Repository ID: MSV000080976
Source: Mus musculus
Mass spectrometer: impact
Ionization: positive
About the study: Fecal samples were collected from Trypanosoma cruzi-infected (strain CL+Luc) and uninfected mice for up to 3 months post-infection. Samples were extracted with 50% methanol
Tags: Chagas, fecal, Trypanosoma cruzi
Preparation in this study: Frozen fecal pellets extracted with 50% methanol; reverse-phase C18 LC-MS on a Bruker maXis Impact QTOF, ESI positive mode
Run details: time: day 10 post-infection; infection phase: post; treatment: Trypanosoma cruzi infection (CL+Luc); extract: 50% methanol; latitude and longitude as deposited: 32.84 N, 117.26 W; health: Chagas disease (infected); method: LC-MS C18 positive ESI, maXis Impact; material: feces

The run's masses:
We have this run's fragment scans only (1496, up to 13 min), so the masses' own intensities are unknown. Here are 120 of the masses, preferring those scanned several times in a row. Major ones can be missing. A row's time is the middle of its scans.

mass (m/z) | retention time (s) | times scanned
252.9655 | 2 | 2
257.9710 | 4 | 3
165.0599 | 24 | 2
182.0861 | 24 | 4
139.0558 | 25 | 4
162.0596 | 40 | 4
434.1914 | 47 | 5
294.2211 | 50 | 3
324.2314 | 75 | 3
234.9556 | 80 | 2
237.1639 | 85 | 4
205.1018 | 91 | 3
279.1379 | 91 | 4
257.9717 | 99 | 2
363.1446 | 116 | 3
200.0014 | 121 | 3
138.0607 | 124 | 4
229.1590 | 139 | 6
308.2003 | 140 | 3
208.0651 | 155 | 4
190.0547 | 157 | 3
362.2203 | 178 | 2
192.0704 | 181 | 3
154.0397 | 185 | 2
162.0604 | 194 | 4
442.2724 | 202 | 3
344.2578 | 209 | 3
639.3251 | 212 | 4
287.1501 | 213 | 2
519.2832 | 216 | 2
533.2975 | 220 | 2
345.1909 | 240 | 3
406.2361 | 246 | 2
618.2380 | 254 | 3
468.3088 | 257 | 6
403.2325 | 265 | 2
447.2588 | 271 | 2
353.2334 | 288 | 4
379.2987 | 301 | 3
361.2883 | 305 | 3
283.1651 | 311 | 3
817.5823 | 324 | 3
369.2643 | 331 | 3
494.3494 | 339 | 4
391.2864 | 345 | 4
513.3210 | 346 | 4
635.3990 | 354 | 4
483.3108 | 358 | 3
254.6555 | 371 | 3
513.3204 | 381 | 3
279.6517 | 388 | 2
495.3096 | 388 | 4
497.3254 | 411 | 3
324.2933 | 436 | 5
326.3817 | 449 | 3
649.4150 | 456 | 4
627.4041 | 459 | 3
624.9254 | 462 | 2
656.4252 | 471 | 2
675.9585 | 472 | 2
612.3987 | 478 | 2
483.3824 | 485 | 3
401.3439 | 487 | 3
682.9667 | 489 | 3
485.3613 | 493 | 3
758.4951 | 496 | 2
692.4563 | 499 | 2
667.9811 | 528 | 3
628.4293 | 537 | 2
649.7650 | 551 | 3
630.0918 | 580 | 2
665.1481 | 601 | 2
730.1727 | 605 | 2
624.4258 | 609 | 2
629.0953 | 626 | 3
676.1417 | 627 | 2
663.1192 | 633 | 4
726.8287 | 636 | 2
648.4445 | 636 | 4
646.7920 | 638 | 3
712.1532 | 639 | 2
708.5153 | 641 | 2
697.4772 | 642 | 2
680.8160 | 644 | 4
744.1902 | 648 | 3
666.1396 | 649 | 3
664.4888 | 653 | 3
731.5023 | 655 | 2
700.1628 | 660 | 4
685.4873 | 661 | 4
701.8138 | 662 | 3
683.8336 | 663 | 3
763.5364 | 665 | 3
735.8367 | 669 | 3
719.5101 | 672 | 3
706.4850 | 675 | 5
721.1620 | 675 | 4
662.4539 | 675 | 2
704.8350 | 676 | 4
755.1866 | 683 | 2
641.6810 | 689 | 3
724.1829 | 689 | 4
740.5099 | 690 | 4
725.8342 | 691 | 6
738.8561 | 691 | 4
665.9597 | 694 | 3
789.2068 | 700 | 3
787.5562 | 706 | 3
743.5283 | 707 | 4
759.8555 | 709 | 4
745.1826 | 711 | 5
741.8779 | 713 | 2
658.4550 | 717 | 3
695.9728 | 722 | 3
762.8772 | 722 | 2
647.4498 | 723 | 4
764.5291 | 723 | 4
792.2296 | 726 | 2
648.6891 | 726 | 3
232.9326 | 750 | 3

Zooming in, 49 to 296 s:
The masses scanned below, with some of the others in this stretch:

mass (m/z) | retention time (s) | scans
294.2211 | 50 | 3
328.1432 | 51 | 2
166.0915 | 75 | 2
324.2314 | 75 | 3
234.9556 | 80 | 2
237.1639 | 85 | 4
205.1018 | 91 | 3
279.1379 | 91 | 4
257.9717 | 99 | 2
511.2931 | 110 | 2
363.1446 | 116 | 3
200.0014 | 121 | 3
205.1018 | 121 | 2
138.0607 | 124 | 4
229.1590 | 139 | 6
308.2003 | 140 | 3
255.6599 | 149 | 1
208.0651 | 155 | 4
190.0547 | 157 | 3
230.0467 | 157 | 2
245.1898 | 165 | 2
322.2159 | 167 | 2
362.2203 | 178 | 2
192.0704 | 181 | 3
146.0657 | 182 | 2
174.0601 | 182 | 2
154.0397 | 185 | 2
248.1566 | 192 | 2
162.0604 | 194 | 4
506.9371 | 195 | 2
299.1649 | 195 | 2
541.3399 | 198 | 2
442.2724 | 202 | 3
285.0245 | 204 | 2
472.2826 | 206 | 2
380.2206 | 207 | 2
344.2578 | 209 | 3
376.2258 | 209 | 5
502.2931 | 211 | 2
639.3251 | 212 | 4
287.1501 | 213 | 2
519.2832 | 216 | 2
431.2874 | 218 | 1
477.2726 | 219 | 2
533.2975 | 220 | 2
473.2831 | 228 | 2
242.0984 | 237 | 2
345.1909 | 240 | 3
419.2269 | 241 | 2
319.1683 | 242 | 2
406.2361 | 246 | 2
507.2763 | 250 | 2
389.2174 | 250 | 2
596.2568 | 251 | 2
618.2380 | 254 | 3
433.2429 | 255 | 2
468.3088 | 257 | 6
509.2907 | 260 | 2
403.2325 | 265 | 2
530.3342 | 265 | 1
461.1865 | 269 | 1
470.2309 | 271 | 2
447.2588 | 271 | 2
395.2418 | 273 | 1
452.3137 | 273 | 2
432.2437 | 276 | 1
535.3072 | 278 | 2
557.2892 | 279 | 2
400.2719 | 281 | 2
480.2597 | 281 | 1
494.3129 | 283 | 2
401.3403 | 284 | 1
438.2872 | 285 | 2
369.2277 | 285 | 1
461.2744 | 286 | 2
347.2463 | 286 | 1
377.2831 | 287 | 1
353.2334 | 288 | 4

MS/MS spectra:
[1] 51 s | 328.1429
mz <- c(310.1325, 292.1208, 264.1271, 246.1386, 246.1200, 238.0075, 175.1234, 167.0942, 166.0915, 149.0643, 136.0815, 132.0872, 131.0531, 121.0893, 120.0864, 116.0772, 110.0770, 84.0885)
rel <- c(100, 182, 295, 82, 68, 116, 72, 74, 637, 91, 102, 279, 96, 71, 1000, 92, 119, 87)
Tentative composition C15H22NO7+.

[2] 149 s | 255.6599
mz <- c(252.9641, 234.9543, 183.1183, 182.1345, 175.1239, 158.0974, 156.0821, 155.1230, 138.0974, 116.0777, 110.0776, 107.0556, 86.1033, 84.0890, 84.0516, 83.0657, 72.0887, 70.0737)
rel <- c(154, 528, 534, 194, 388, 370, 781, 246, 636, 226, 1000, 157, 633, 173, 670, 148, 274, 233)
Not annotated.

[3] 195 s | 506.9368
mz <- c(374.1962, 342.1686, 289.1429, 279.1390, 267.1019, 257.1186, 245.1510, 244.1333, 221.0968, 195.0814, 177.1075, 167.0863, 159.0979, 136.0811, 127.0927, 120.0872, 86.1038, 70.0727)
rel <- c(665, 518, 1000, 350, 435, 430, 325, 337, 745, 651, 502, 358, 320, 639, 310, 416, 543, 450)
Unknown.

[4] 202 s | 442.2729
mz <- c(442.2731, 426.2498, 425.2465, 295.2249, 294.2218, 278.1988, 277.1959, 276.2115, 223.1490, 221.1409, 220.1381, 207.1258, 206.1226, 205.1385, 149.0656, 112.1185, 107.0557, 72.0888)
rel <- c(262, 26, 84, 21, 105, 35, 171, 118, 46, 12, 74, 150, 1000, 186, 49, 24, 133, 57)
Tentative composition C25H36N3O4+. A better scan would help confirm this. Much of the strong signal is not assigned to this ion.

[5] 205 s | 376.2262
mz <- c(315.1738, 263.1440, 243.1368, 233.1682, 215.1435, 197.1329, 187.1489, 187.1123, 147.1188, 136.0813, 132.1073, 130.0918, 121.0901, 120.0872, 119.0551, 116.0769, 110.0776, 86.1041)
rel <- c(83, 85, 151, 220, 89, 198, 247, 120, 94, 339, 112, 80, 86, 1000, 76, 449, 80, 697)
Tentative composition C20H30N3O4+. A better scan would help confirm this. Much of the strong signal is not assigned to this ion.

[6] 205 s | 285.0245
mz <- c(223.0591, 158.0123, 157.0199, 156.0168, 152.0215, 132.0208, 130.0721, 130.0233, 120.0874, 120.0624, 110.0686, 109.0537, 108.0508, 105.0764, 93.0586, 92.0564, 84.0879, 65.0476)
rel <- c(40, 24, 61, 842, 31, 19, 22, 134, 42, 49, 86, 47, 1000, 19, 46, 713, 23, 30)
Tentative composition C10H10ClN4O2S+. A better scan would help confirm this. Much of the strong signal is not assigned to this ion.

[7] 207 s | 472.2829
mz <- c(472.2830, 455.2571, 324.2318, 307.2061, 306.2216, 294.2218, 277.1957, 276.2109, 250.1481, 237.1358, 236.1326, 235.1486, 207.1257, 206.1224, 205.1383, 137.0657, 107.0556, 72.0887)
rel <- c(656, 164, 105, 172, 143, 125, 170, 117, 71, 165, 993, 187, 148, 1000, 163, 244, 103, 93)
Tentative composition C26H38N3O5+. Confidence 0.64.
Chance of each structure for C26H37N3O5 [M+H]+: COc1cc(CCC(=O)NCCCN(CCCCN)C(=O)CCc2ccc(O)cc2)ccc1O (in silico) (0.07); COc1cc(CCC(=O)NCCCCNCCCNC(=O)CCc2ccc(O)cc2)ccc1O (in silico) (0.03); something else (0.90)
Assigned peaks: 235.1486 = C18H19+; 277.1957 = C21H25+; 455.2571 = C26H35N2O5+; 472.2830 = C26H38N3O5+ (precursor)

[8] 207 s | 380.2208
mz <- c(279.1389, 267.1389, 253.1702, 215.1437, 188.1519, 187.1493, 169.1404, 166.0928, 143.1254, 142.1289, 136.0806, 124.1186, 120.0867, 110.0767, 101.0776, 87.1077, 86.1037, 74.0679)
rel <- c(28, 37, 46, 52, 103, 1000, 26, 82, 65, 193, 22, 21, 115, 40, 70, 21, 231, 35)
Ion C19H30N3O5+, likely [M+H]+ of C19H29N3O5; structure open. Confidence 0.92. Likely class: Polypeptides.
Chance of each structure for C19H29N3O5 [M+H]+: Thr-Leu-Phe, CC(C)CC(NC(=O)C(N)C(C)O)C(=O)NC(Cc1ccccc1)C(=O)O (0.12); Thr-Ile-Phe, CCC(C)C(NC(=O)C(N)C(C)O)C(=O)NC(Cc1ccccc1)C(=O)O (0.11); something else (0.77)
Assigned peaks: 187.1493 = C14H19+; 215.1437 = C15H19O+; 253.1702 = C17H21N2+

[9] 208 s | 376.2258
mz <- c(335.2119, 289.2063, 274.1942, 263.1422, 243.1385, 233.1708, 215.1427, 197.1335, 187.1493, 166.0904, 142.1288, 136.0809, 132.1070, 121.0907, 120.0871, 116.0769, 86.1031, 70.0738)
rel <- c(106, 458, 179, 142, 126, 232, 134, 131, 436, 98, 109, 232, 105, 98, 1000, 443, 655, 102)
Tentative composition C20H30N3O4+. A better scan would help confirm this. Much of the strong signal is not assigned to this ion.

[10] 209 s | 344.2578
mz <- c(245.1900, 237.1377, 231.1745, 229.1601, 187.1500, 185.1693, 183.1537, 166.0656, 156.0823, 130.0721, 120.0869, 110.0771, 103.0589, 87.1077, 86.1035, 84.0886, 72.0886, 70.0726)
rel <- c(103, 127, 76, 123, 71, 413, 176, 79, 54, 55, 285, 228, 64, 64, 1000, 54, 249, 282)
Ion C17H34N3O4+, likely [M+H]+ of C17H33N3O4; structure open. Much of the strong signal is not assigned to this ion.

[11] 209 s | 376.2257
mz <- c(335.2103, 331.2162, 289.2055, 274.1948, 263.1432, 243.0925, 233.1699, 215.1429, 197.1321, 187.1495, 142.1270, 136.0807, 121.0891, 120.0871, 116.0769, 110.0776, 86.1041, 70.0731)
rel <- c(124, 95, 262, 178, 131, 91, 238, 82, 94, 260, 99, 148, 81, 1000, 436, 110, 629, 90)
Tentative composition C20H30N3O4+. A better scan would help confirm this. Much of the strong signal is not assigned to this ion.

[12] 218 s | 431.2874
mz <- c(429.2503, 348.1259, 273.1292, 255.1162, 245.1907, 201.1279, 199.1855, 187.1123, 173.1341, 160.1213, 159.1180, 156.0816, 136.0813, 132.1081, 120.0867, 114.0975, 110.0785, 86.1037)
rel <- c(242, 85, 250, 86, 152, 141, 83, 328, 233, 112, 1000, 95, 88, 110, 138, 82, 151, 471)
By mass alone: 173.1341 C13H17+, 159.1180 C12H15+, 156.0816 C11H10N+.

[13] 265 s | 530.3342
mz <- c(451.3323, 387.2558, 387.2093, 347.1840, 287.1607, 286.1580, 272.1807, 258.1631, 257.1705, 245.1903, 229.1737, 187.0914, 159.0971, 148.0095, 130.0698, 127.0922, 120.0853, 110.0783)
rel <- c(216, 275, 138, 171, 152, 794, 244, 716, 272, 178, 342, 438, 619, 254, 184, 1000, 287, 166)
Ion C28H44N5O5+, likely [M+H]+ of C28H43N5O5; structure open.

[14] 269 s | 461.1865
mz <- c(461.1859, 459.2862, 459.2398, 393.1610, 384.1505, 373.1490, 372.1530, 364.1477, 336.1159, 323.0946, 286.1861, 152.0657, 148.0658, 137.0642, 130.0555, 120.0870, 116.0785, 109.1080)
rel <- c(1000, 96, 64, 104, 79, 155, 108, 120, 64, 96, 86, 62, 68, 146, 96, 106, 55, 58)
Likely calcium adduct ion: CaC17H38O9Cl+. Confidence 0.52.

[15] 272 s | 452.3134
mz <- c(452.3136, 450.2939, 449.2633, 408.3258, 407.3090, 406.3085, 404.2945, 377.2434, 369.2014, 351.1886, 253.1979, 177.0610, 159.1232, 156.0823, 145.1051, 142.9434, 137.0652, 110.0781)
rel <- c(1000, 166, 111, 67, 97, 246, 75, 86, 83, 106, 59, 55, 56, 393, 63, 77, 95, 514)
Ion formula C24H42N3O5+; adduct and structure open. A better scan would help confirm this.

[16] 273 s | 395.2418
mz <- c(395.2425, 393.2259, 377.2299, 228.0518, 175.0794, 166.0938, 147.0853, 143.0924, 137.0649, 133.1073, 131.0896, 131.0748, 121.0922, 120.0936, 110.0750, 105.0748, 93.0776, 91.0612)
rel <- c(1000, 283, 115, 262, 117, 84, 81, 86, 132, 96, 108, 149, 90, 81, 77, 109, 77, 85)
Tentative composition C20H36NaO6+. A better scan would help confirm this.

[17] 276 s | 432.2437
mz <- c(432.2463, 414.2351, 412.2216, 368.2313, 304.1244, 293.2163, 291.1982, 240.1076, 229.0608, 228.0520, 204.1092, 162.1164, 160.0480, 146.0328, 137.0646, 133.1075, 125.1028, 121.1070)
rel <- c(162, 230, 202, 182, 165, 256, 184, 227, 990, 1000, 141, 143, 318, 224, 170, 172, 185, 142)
Precursor loses H2O to 414.2351.

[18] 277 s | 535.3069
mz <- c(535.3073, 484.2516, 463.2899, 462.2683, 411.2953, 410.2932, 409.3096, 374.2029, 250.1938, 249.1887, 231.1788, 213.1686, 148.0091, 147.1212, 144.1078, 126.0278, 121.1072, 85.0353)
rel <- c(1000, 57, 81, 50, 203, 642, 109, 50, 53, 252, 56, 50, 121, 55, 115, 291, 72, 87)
Tentative composition C25H47N2O8S+. Confidence 0.64.
Chance of each structure for C25H46N2O8S [M+H]+: C[N+](C)(C)CC(CC(=O)[O-])OC(=O)CCCCCCCC=CCCCCCC(=O)NCCS(=O)(=O)O (in silico) (0.22); something else (0.78)
Assigned peaks: 147.1212 = C8H19S+; 213.1686 = C13H25S+; 231.1788 = C13H27OS+; 374.2029 = C18H32NO5S+; 463.2899 = C22H43N2O6S+

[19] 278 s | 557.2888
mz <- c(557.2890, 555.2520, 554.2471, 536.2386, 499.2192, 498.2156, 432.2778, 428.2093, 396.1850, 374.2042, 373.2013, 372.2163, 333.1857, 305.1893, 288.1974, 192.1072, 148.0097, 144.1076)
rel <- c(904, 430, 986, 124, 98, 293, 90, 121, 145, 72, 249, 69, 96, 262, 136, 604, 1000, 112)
Tentative composition C25H46N2NaO8S+. Another ion of the same compound would help confirm this. Confidence 0.66.
Assigned peaks: 192.1072 = C8H18NO2S+; 396.1850 = C18H31NNaO5S+; 498.2156 = C22H37NNaO8S+; 557.2890 = C25H46N2NaO8S+ (precursor)

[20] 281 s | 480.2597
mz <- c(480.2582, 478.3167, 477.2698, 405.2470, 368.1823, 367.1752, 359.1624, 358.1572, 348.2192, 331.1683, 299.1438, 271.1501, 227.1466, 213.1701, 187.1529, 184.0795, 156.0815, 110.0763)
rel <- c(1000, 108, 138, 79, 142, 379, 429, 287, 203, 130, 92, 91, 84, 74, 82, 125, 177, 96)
Tentative composition C23H39NNaO8+. Another ion of the same compound would help confirm this.

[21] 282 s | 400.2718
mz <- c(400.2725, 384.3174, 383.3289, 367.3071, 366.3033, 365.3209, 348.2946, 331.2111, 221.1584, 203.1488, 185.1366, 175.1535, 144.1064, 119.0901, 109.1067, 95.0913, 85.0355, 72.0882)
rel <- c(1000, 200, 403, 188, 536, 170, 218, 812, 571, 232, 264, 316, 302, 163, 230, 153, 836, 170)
Tentative composition C21H38NO6+. Much of the strong signal is not assigned to this ion.

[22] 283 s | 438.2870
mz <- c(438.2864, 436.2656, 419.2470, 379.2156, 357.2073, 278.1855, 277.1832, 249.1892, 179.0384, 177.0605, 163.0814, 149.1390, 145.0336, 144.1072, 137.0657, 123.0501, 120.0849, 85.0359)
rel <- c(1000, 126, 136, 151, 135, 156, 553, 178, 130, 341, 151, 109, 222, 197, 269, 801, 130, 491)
Tentative composition C24H40NO6+. A better scan would help confirm this.

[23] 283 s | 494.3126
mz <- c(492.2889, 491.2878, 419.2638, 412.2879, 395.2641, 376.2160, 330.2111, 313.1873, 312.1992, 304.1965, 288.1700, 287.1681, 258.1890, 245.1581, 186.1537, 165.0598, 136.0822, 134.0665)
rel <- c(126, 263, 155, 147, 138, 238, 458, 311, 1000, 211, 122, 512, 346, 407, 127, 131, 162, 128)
Tentative composition C27H44NO7+. The call may need more than this one scan.

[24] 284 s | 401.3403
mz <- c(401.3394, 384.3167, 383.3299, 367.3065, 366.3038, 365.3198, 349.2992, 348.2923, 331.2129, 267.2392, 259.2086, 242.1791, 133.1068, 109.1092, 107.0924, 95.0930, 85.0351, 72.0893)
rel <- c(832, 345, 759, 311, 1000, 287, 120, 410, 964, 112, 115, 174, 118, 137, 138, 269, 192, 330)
Ion C22H45N2O4+, likely [M+H]+ of C22H44N2O4; structure open.

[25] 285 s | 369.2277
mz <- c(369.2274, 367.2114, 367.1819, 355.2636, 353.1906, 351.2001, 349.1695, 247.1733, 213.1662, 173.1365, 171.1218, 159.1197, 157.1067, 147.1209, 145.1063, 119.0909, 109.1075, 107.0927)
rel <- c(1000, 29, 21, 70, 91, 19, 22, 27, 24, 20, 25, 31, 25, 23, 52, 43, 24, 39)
Ion formula C18H34NaO6+; adduct and structure open. Another ion of the same compound would help confirm this.

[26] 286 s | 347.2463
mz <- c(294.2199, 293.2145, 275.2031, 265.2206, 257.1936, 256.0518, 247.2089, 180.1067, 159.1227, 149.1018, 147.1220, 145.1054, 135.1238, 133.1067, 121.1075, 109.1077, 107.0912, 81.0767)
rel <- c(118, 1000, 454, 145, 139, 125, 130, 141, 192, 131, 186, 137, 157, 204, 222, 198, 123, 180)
Ion C18H35O6+, likely [M+H]+ of C18H34O6; structure open.

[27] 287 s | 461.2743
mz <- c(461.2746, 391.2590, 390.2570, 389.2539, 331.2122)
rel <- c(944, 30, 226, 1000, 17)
Ion C21H42NaO9+, likely [M+Na]+ of C21H42O9; structure open. Confidence 0.78.
Chance of each structure for C21H42O9 [M+Na]+: CC(O)COC(C)COC(C)COC(C)COC(C)COC(C)COCCC(=O)O (0.24); CC(O)COC(C)COC(C)COC(C)COC(C)COC(C)COC(C)C(=O)O (in silico) (0.11); something else (0.65)

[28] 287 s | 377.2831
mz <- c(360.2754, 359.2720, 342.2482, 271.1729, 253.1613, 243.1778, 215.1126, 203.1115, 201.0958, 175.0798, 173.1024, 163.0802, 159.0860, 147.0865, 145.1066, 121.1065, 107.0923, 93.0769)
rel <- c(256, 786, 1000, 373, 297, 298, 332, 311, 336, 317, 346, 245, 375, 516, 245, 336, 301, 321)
Tentative composition C22H37N2O3+. A better scan would help confirm this. Much of the strong signal is not assigned to this ion.

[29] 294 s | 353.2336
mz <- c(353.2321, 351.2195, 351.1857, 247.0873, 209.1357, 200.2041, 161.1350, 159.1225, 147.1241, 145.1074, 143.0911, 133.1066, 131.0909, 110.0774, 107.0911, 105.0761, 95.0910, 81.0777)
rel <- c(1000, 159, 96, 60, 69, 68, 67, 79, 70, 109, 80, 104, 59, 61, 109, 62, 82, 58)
Tentative composition C20H33O5+.

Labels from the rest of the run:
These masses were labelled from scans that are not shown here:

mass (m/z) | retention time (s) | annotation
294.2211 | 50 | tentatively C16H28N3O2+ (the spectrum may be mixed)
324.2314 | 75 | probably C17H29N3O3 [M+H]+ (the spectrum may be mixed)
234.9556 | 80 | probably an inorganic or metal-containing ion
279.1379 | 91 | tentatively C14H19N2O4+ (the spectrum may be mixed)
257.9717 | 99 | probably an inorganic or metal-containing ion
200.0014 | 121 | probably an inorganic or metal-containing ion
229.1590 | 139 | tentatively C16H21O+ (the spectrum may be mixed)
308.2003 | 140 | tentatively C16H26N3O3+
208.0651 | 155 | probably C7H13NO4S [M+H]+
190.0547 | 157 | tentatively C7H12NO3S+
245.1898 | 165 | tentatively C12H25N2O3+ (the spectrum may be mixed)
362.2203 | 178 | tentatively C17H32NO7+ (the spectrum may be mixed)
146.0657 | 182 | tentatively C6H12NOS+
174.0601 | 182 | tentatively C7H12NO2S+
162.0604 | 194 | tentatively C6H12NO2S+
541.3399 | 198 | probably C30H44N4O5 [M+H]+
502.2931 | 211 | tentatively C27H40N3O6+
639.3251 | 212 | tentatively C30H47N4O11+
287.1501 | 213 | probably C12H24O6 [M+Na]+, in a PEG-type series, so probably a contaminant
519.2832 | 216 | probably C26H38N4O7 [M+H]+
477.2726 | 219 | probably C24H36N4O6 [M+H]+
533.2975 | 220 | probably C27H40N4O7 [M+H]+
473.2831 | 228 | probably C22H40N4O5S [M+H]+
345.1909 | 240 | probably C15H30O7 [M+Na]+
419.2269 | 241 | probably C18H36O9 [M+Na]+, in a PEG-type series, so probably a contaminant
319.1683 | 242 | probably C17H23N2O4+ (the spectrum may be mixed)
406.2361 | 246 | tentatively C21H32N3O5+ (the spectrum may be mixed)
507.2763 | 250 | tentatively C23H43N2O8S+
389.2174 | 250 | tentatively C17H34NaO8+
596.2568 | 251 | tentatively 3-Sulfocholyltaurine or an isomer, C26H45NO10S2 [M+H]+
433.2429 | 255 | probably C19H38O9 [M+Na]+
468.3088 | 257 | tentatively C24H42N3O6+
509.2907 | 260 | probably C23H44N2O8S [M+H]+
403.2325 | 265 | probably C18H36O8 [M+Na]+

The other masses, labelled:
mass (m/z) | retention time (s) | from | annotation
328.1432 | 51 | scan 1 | tentatively C15H22NO7+
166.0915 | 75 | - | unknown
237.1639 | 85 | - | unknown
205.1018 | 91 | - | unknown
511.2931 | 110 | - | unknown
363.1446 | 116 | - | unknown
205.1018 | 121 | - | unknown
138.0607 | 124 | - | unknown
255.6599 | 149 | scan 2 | unknown
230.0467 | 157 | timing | probably [M+Na]+ of the molecule that gives 208.0651 (C7H13NO4S)
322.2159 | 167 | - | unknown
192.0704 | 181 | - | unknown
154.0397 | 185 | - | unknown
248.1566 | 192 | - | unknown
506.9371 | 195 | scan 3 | unknown
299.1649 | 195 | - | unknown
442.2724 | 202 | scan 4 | tentatively C25H36N3O4+ (the spectrum may be mixed)
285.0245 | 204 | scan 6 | tentatively C10H10ClN4O2S+ (the spectrum may be mixed)
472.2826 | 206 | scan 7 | tentatively C26H38N3O5+
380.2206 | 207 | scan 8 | probably C19H29N3O5 [M+H]+
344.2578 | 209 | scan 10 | probably C17H33N3O4 [M+H]+ (the spectrum may be mixed)
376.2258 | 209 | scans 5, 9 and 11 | tentatively C20H30N3O4+ (the spectrum may be mixed)
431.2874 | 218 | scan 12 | unknown
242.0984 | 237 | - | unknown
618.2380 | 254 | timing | probably [M+Na]+ of the molecule that gives 596.2568 (tentatively 3-Sulfocholyltaurine or an isomer)
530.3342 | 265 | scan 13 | probably C28H43N5O5 [M+H]+
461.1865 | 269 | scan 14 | probably a calcium adduct ion
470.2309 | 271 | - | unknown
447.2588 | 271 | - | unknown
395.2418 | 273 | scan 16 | tentatively C20H36NaO6+
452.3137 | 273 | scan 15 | probably C24H42N3O5+
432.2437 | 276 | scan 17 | unknown
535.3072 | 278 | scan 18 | tentatively C25H47N2O8S+
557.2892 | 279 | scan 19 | tentatively C25H46N2NaO8S+
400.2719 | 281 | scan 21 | tentatively C21H38NO6+ (the spectrum may be mixed)
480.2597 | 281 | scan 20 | tentatively C23H39NNaO8+
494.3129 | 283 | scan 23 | tentatively C27H44NO7+
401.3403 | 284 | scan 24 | probably C22H44N2O4 [M+H]+
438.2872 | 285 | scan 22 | tentatively C24H40NO6+
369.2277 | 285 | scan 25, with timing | probably [M+Na]+ of the molecule that gives 347.2463 (C18H34O6)
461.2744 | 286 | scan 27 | probably C21H42O9 [M+Na]+
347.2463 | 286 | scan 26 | probably C18H34O6 [M+H]+
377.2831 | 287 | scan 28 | tentatively C22H37N2O3+ (the spectrum may be mixed)
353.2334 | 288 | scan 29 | tentatively C20H33O5+

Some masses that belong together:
- At 155 s, 2 masses probably come from one molecule, C7H13NO4S: 208.0651 [M+H]+ and 230.0467 [M+Na]+.
- At 251 s, 2 masses probably come from one molecule, tentatively 3-Sulfocholyltaurine or an isomer (C26H45NO10S2): 596.2568 [M+H]+ and 618.2380 [M+Na]+.
- At 286 s, 2 masses probably come from one molecule, C18H34O6: 347.2463 [M+H]+ and 369.2277 [M+Na]+.